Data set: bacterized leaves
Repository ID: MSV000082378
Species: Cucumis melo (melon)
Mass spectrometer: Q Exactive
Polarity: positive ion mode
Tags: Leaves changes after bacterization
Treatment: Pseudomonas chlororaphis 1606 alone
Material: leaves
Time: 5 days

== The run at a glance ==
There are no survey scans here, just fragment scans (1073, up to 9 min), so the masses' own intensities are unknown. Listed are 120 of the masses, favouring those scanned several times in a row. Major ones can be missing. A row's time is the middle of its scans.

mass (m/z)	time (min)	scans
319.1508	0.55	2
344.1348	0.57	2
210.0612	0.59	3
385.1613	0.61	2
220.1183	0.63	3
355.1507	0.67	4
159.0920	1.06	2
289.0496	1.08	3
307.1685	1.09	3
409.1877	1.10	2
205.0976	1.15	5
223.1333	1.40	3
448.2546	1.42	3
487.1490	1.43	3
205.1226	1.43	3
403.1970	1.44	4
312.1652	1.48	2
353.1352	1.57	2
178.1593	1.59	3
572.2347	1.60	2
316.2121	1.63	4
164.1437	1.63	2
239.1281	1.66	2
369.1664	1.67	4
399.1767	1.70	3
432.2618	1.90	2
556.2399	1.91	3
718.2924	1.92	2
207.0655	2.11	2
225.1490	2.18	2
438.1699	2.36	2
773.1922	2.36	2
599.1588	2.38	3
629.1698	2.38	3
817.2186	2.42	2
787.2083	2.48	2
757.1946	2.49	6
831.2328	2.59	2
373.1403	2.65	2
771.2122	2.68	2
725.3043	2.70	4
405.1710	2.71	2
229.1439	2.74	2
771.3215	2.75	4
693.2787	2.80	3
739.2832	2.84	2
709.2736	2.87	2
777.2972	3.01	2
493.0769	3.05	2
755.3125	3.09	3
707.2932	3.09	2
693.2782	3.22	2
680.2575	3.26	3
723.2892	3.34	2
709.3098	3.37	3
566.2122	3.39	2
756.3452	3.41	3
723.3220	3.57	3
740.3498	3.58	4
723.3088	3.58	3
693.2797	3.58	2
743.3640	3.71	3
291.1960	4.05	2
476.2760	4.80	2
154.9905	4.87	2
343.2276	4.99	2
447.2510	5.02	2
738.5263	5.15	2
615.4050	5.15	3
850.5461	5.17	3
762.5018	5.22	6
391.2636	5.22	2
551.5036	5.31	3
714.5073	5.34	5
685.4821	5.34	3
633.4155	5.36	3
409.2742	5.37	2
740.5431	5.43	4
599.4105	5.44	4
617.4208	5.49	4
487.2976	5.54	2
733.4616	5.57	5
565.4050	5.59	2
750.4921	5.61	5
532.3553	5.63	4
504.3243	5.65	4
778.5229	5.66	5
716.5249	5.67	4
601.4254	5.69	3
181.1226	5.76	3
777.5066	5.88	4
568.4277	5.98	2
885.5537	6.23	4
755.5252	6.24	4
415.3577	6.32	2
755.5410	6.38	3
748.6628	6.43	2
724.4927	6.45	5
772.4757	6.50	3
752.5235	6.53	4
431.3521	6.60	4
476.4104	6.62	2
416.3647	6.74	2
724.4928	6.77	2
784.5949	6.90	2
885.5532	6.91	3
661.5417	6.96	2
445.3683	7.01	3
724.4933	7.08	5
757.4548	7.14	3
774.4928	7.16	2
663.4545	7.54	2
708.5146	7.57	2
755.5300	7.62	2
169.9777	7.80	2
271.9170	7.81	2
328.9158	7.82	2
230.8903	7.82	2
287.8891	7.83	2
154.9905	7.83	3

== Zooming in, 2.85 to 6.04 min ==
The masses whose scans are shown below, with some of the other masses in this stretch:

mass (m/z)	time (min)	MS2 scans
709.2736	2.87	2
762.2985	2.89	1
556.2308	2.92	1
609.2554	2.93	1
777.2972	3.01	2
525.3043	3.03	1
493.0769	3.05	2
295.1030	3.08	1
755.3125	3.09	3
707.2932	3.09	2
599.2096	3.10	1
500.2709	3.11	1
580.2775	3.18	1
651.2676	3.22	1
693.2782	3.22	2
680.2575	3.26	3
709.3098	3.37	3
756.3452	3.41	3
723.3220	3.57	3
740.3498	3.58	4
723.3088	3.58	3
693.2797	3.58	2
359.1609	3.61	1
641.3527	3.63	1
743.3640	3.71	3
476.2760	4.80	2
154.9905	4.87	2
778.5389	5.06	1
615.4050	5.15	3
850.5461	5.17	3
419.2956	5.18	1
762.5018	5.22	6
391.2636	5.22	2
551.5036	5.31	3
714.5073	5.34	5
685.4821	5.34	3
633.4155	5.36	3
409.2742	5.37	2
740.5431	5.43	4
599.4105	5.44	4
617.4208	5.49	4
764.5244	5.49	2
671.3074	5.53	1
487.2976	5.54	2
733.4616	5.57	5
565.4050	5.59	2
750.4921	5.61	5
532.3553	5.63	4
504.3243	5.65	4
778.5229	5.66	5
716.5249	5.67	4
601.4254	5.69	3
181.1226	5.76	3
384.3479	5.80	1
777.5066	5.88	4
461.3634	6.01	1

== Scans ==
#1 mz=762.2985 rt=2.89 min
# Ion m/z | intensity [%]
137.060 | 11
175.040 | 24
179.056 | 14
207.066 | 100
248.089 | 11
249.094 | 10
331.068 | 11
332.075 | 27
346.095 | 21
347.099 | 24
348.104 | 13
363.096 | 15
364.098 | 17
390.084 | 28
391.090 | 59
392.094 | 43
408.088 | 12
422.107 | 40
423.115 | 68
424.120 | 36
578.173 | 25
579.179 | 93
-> Composition C37H48NO16+; not identified further. This scan alone may not settle the call. Estimated probability 0.95.
Assigned peaks: 137.060 C8H9O2+; 175.040 C10H7O3+; 179.056 C6H11O6+; 207.066 C11H11O4+; 331.068 C16H13NO7+•; 347.099 C14H19O10+; 363.096 C17H17NO8+•; 364.098 C24H14NO3+; 391.090 C18H17NO9+•; 408.088 C25H14NO5+; 422.107 C16H22O13+•; 423.115 C16H23O13+; 578.173 C23H32NO16+; 579.179 C23H33NO16+•

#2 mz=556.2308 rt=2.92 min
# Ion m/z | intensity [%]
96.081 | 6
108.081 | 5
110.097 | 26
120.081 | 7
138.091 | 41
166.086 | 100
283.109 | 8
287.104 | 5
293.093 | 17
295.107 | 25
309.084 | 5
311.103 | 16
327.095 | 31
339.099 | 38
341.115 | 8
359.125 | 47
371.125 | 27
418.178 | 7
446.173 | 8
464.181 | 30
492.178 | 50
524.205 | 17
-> Ion C28H34N3O9+, likely [M+H]+ of C28H33N3O9; structure open. Estimated probability 0.95. Likely class: Tetrapyrroles and derivatives.
Assigned peaks: 96.081 C6H10N+; 108.081 C7H10N+; 110.097 C7H12N+; 120.081 C8H10N+; 138.091 C8H12NO+; 166.086 C9H12NO2+; 283.109 C16H15N2O3+; 287.104 C15H15N2O4+; 293.093 C17H13N2O3+; 295.107 C17H15N2O3+; 311.103 C17H15N2O4+; 327.095 C14H17NO8+•; 339.099 C18H15N2O5+; 359.125 C18H19N2O6+; 371.125 C19H19N2O6+; 464.181 C25H26N3O6+ loss of C3H8O3; 492.178 C26H26N3O7+; 524.205 C27H30N3O8+ loss of CH4O

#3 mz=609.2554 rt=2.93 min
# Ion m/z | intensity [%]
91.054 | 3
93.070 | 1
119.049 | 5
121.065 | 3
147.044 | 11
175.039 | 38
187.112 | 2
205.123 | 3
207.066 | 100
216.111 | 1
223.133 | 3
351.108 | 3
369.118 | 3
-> Composition C30H41O13+; not identified further. Estimated probability 0.99.
Assigned peaks: 119.049 C8H7O+; 147.044 C9H7O2+; 175.039 C10H7O3+; 207.066 C11H11O4+

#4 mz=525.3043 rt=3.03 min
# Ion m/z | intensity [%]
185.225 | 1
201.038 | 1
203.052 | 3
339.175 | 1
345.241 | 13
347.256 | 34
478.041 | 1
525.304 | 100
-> Ion C26H46NaO9+, likely [M+Na]+ of C26H46O9; structure open. Estimated probability 0.97.
Assigned peaks: 203.052 C6H12NaO6+; 345.241 C20H34NaO3+; 347.256 C20H36NaO3+; 525.304 precursor

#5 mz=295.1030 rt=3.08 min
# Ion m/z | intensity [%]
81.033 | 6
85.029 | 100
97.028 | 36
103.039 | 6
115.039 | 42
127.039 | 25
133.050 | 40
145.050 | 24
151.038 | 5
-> Composition C11H19O9+; not identified further. Estimated probability 1.00.
Assigned peaks: 81.033 C5H5O+; 85.029 C4H5O2+; 97.028 C5H5O2+; 103.039 C4H7O3+; 115.039 C5H7O3+; 127.039 C6H7O3+; 133.050 C5H9O4+; 145.050 C6H9O4+
Possible structures for C11H20O10 [M+H-H2O]+ (probability): Vicianose, OC1COC(OCC2OC(O)C(O)C(O)C2O)C(O)C1O 0.15; O=CC(O)C(O)C(O)COC1OC(CO)C(O)C(O)C1O 0.03; something else 0.82

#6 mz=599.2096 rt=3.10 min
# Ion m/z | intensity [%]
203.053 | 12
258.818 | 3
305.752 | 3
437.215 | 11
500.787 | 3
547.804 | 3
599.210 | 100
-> Best ion formula, uncertain: C29H36NaO12+. This ion alone may not settle the call.

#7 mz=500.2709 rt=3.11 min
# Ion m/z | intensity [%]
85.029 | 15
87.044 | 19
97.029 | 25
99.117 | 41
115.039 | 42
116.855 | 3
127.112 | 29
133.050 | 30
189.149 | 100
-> Ion C21H42NO12+, likely [M+NH4]+ of C21H38O12; structure open. Estimated probability 0.93. Likely class: Fatty Acyls.
Assigned peaks: 85.029 C4H5O2+; 87.044 C4H7O2+; 97.029 C5H5O2+; 99.117 C7H15+; 115.039 C5H7O3+; 127.112 C8H15O+; 133.050 C5H9O4+; 189.149 C10H21O3+

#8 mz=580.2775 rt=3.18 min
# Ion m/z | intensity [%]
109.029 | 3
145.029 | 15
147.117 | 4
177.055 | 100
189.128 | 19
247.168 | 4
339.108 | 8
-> Ion C29H42NO11+, likely [M+NH4]+ of C29H38O11; structure open. Estimated probability 0.98. Likely class: Prenol lipids.
Assigned peaks: 145.029 C9H5O2+; 147.117 C11H15+; 177.055 C10H9O3+; 189.128 C13H17O+; 339.108 C16H19O8+

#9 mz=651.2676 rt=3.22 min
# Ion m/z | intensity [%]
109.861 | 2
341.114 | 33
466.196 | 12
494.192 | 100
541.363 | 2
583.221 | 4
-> Best ion formula, uncertain: C33H39N4O10+. Estimated probability 0.53.
Assigned peaks: 341.114 C18H17N2O5+; 466.196 C22H30N2O9+•; 494.192 C26H28N3O7+; 583.221 C32H31N4O7+

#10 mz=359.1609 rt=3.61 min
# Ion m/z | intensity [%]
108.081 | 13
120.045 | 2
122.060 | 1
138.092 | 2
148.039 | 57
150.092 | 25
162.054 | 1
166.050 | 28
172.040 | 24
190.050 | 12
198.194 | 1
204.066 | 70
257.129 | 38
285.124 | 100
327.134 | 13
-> Ion C19H23N2O5+, likely [M+H]+ of C19H22N2O5; structure open. Estimated probability 0.93.
Assigned peaks: 108.081 C7H10N+; 148.039 C8H6NO2+; 150.092 C9H12NO+; 166.050 C8H8NO3+; 172.040 C10H6NO2+; 190.050 C10H8NO3+; 204.066 C11H10NO3+; 257.129 C15H17N2O2+; 285.124 C16H17N2O3+ loss of C3H6O2; 327.134 C18H19N2O4+ loss of CH4O

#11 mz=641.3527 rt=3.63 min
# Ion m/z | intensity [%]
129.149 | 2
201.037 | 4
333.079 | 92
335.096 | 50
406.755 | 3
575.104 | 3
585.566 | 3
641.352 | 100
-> Ion C31H54NaO12+, likely [M+Na]+ of C31H54O12; structure open. Estimated probability 0.97. Likely class: Prenol lipids.
Assigned peaks: 201.037 C6H10NaO6+; 333.079 C11H18NaO10+; 335.096 C11H20NaO10+; 641.352 precursor

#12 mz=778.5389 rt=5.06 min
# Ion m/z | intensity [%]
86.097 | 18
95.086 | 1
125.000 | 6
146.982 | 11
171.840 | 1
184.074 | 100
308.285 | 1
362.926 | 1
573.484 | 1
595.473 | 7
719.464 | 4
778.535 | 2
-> Composition C42H78NNaO8P+; not identified further. Estimated probability 0.97. Likely class: Glycerophospholipids.
Assigned peaks: 86.097 C5H12N+; 146.982 C2H5NaO4P+; 595.473 C39H63O4+; 778.535 precursor

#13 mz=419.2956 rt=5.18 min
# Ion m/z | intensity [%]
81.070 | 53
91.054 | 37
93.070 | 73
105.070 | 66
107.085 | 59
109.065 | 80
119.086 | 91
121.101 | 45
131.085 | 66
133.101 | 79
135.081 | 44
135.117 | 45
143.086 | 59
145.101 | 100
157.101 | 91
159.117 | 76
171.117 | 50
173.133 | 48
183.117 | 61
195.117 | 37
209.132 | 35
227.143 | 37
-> Best ion formula, uncertain: C29H39O2+. Estimated probability 0.64.
Assigned peaks: 81.070 C6H9+; 91.054 C7H7+; 93.070 C7H9+; 105.070 C8H9+; 107.085 C8H11+; 109.065 C7H9O+; 119.086 C9H11+; 121.101 C9H13+; 131.085 C10H11+; 133.101 C10H13+; 135.081 C9H11O+; 135.117 C10H15+; 143.086 C11H11+; 145.101 C11H13+; 157.101 C12H13+; 159.117 C12H15+; 171.117 C13H15+; 173.133 C13H17+; 183.117 C14H15+; 195.117 C15H15+; 209.132 C16H17+; 227.143 C16H19O+

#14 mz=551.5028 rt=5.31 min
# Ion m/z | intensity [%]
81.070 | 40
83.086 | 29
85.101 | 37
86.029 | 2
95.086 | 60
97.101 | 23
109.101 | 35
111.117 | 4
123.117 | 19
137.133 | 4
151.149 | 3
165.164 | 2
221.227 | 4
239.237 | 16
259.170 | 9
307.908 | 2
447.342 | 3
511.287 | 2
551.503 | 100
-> Composition C35H67O4+; not identified further. Estimated probability 1.00. Likely class: Glycerolipids.
Assigned peaks: 81.070 C6H9+; 83.086 C6H11+; 85.101 C6H13+; 95.086 C7H11+; 97.101 C7H13+; 109.101 C8H13+; 111.117 C8H15+; 123.117 C9H15+; 137.133 C10H17+; 151.149 C11H19+; 221.227 C16H29+; 239.237 C16H31O+; 551.503 precursor

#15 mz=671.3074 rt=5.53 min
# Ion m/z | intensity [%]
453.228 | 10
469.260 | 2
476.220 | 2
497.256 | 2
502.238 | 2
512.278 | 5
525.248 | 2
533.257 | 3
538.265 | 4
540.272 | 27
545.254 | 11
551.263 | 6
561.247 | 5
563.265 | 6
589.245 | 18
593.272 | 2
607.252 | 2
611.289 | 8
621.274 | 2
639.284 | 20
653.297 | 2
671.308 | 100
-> Ion C37H43N4O8+, likely [M+H]+ of C37H42N4O8; structure open. Estimated probability 0.96. Likely class: Tetrapyrroles and derivatives.
Assigned peaks: 497.256 C30H33N4O3+; 502.238 C34H32NO3+; 525.248 C30H37O8+; 589.245 C35H33N4O5+; 639.284 C36H39N4O7+ loss of CH4O; 653.297 C37H41N4O7+ loss of H2O; 671.308 precursor
Possible structures for C37H42N4O8 [M+H]+ (probability): CCC1c2cc3[nH]c(c(C(=O)C(=O)OC)c4nc(cc5[nH]c(cc(n2)C1C)c(C(C)=O)c5C)C(C)C4CCC(=O)OC)c(C(=O)OC)c3C 0.10; something else 0.90

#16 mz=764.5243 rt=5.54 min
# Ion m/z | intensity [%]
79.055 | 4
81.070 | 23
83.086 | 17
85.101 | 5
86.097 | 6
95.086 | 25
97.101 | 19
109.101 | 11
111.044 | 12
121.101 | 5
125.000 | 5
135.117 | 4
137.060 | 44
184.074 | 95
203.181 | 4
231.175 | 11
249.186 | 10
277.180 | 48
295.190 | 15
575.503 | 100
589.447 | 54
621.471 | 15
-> The ion is best explained as C43H75NO8P+.
Assigned peaks: 79.055 C6H7+; 81.070 C6H9+; 83.086 C6H11+; 85.101 C6H13+; 86.097 C5H12N+; 95.086 C7H11+; 97.101 C7H13+; 109.101 C8H13+; 111.044 C6H7O2+; 121.101 C9H13+; 125.000 C2H6O4P+; 135.117 C10H15+; 137.060 C8H9O2+; 184.074 C5H15NO4P+; 203.181 C15H23+; 231.175 C16H23O+; 249.186 C16H25O2+; 277.180 C17H25O3+; 295.190 C17H27O4+; 575.503 C37H67O4+

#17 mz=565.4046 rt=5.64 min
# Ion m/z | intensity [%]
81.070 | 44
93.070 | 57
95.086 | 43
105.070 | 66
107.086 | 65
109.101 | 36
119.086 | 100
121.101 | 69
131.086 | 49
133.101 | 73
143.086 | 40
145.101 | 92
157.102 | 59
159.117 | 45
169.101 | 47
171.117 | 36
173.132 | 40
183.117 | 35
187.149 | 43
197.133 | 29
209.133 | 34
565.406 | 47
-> Composition C40H53O2+; not identified further. Estimated probability 0.99.
Assigned peaks: 81.070 C6H9+; 93.070 C7H9+; 95.086 C7H11+; 105.070 C8H9+; 107.086 C8H11+; 109.101 C8H13+; 119.086 C9H11+; 121.101 C9H13+; 131.086 C10H11+; 133.101 C10H13+; 143.086 C11H11+; 145.101 C11H13+; 157.102 C12H13+; 159.117 C12H15+; 169.101 C13H13+; 171.117 C13H15+; 173.132 C13H17+; 183.117 C14H15+; 187.149 C14H19+; 197.133 C15H17+; 209.133 C16H17+; 565.406 precursor
Possible structures for C40H52O2 [M+H]+ (probability): Alloxanthin, CC(C#CC1=C(C)CC(O)CC1(C)C)=CC=CC(C)=CC=CC=C(C)C=CC=C(C)C#CC1=C(C)CC(O)CC1(C)C 0.07; CC(C#CC1=C(C)C=CCC1(C)C)=CC=CC(C)=CC=CC=C(C)C=CC=C(C)C=CC12OC(CC1(C)C)CC2(C)O (in silico) 0.03; something else 0.90

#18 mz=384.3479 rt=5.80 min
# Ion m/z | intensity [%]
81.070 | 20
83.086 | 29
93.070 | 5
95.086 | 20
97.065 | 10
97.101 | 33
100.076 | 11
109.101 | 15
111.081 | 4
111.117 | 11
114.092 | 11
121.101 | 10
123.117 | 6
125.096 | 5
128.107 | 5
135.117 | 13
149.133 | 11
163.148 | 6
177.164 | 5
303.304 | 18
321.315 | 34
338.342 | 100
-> Ion C23H46NO3+, likely [M+H]+ of C23H45NO3; structure open. Estimated probability 0.97.
Assigned peaks: 81.070 C6H9+; 83.086 C6H11+; 93.070 C7H9+; 95.086 C7H11+; 97.065 C6H9O+; 97.101 C7H13+; 100.076 C5H10NO+; 109.101 C8H13+; 111.081 C7H11O+; 111.117 C8H15+; 114.092 C6H12NO+; 121.101 C9H13+; 123.117 C9H15+; 125.096 C8H13O+; 128.107 C7H14NO+; 135.117 C10H15+; 149.133 C11H17+; 163.148 C12H19+; 177.164 C13H21+; 321.315 C22H41O+ loss of CH5NO2; 338.342 C22H44NO+ loss of CH2O2
Possible structures for C23H45NO3 [M+H]+ (probability): 23-amino-23-oxotricosanoic acid, NC(=O)CCCCCCCCCCCCCCCCCCCCCC(=O)O 0.14; something else 0.86

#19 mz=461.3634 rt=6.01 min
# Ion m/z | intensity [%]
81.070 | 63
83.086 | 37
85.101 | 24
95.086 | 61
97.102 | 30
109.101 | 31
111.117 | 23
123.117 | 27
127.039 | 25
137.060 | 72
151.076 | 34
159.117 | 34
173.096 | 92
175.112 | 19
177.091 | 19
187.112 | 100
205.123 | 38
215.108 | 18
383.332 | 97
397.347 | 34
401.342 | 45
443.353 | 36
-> Composition C29H49O4+; not identified further. Estimated probability 0.97.
Assigned peaks: 81.070 C6H9+; 83.086 C6H11+; 85.101 C6H13+; 95.086 C7H11+; 97.102 C7H13+; 109.101 C8H13+; 111.117 C8H15+; 123.117 C9H15+; 127.039 C6H7O3+; 137.060 C8H9O2+; 151.076 C9H11O2+; 159.117 C12H15+; 173.096 C12H13O+; 175.112 C12H15O+; 177.091 C11H13O2+; 187.112 C13H15O+; 205.123 C13H17O2+; 215.108 C14H15O2+; 383.332 C27H43O+ loss of C2H6O3; 397.347 C28H45O+ loss of CH2O2 + H2O; 401.342 C27H45O2+ loss of C2H4O2; 443.353 C29H47O3+ loss of H2O

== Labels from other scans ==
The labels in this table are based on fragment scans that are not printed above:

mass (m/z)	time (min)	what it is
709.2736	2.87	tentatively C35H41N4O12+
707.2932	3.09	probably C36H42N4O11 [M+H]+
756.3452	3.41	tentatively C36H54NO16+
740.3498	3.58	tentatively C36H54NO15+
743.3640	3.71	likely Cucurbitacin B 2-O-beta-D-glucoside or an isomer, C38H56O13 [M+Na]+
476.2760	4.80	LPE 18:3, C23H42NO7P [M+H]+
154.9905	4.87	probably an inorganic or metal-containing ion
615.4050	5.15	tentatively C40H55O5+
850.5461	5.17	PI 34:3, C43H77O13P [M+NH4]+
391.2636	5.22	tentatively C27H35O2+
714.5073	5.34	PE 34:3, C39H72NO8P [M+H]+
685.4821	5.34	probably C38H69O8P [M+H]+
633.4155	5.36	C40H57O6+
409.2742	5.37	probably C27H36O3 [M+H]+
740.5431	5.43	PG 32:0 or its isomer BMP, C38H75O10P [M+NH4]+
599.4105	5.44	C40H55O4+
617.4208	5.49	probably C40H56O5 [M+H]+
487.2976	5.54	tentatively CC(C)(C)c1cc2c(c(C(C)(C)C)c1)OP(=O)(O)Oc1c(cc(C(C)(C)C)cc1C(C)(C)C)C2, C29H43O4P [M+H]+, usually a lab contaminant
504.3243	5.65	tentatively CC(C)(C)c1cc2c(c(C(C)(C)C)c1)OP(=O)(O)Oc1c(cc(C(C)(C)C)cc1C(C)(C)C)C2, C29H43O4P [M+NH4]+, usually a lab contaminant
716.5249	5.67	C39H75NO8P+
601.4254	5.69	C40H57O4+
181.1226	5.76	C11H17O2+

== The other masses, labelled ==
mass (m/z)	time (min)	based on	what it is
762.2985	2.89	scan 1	probably C37H48NO16+
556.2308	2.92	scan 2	probably C28H33N3O9 [M+H]+
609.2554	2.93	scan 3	C30H41O13+
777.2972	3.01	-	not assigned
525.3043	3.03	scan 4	probably C26H46O9 [M+Na]+
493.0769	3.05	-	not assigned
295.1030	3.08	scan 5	C11H19O9+
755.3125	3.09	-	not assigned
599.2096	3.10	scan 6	tentatively C29H36NaO12+
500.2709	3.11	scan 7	probably C21H38O12 [M+NH4]+
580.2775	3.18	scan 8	probably C29H38O11 [M+NH4]+
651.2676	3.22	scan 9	tentatively C33H39N4O10+
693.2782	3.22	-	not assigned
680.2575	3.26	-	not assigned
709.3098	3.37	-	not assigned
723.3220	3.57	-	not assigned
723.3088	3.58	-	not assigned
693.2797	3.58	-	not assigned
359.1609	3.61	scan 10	probably C19H22N2O5 [M+H]+
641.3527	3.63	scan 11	probably C31H54O12 [M+Na]+
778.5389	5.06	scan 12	C42H78NNaO8P+
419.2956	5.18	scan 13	tentatively C29H39O2+
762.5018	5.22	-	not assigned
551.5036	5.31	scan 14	C35H67O4+
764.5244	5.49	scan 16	C43H75NO8P+
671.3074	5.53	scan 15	probably C37H42N4O8 [M+H]+
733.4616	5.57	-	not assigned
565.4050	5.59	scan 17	C40H53O2+
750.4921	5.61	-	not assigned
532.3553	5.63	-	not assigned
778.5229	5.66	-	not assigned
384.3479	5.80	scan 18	probably C23H45NO3 [M+H]+
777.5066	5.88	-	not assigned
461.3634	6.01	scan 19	C29H49O4+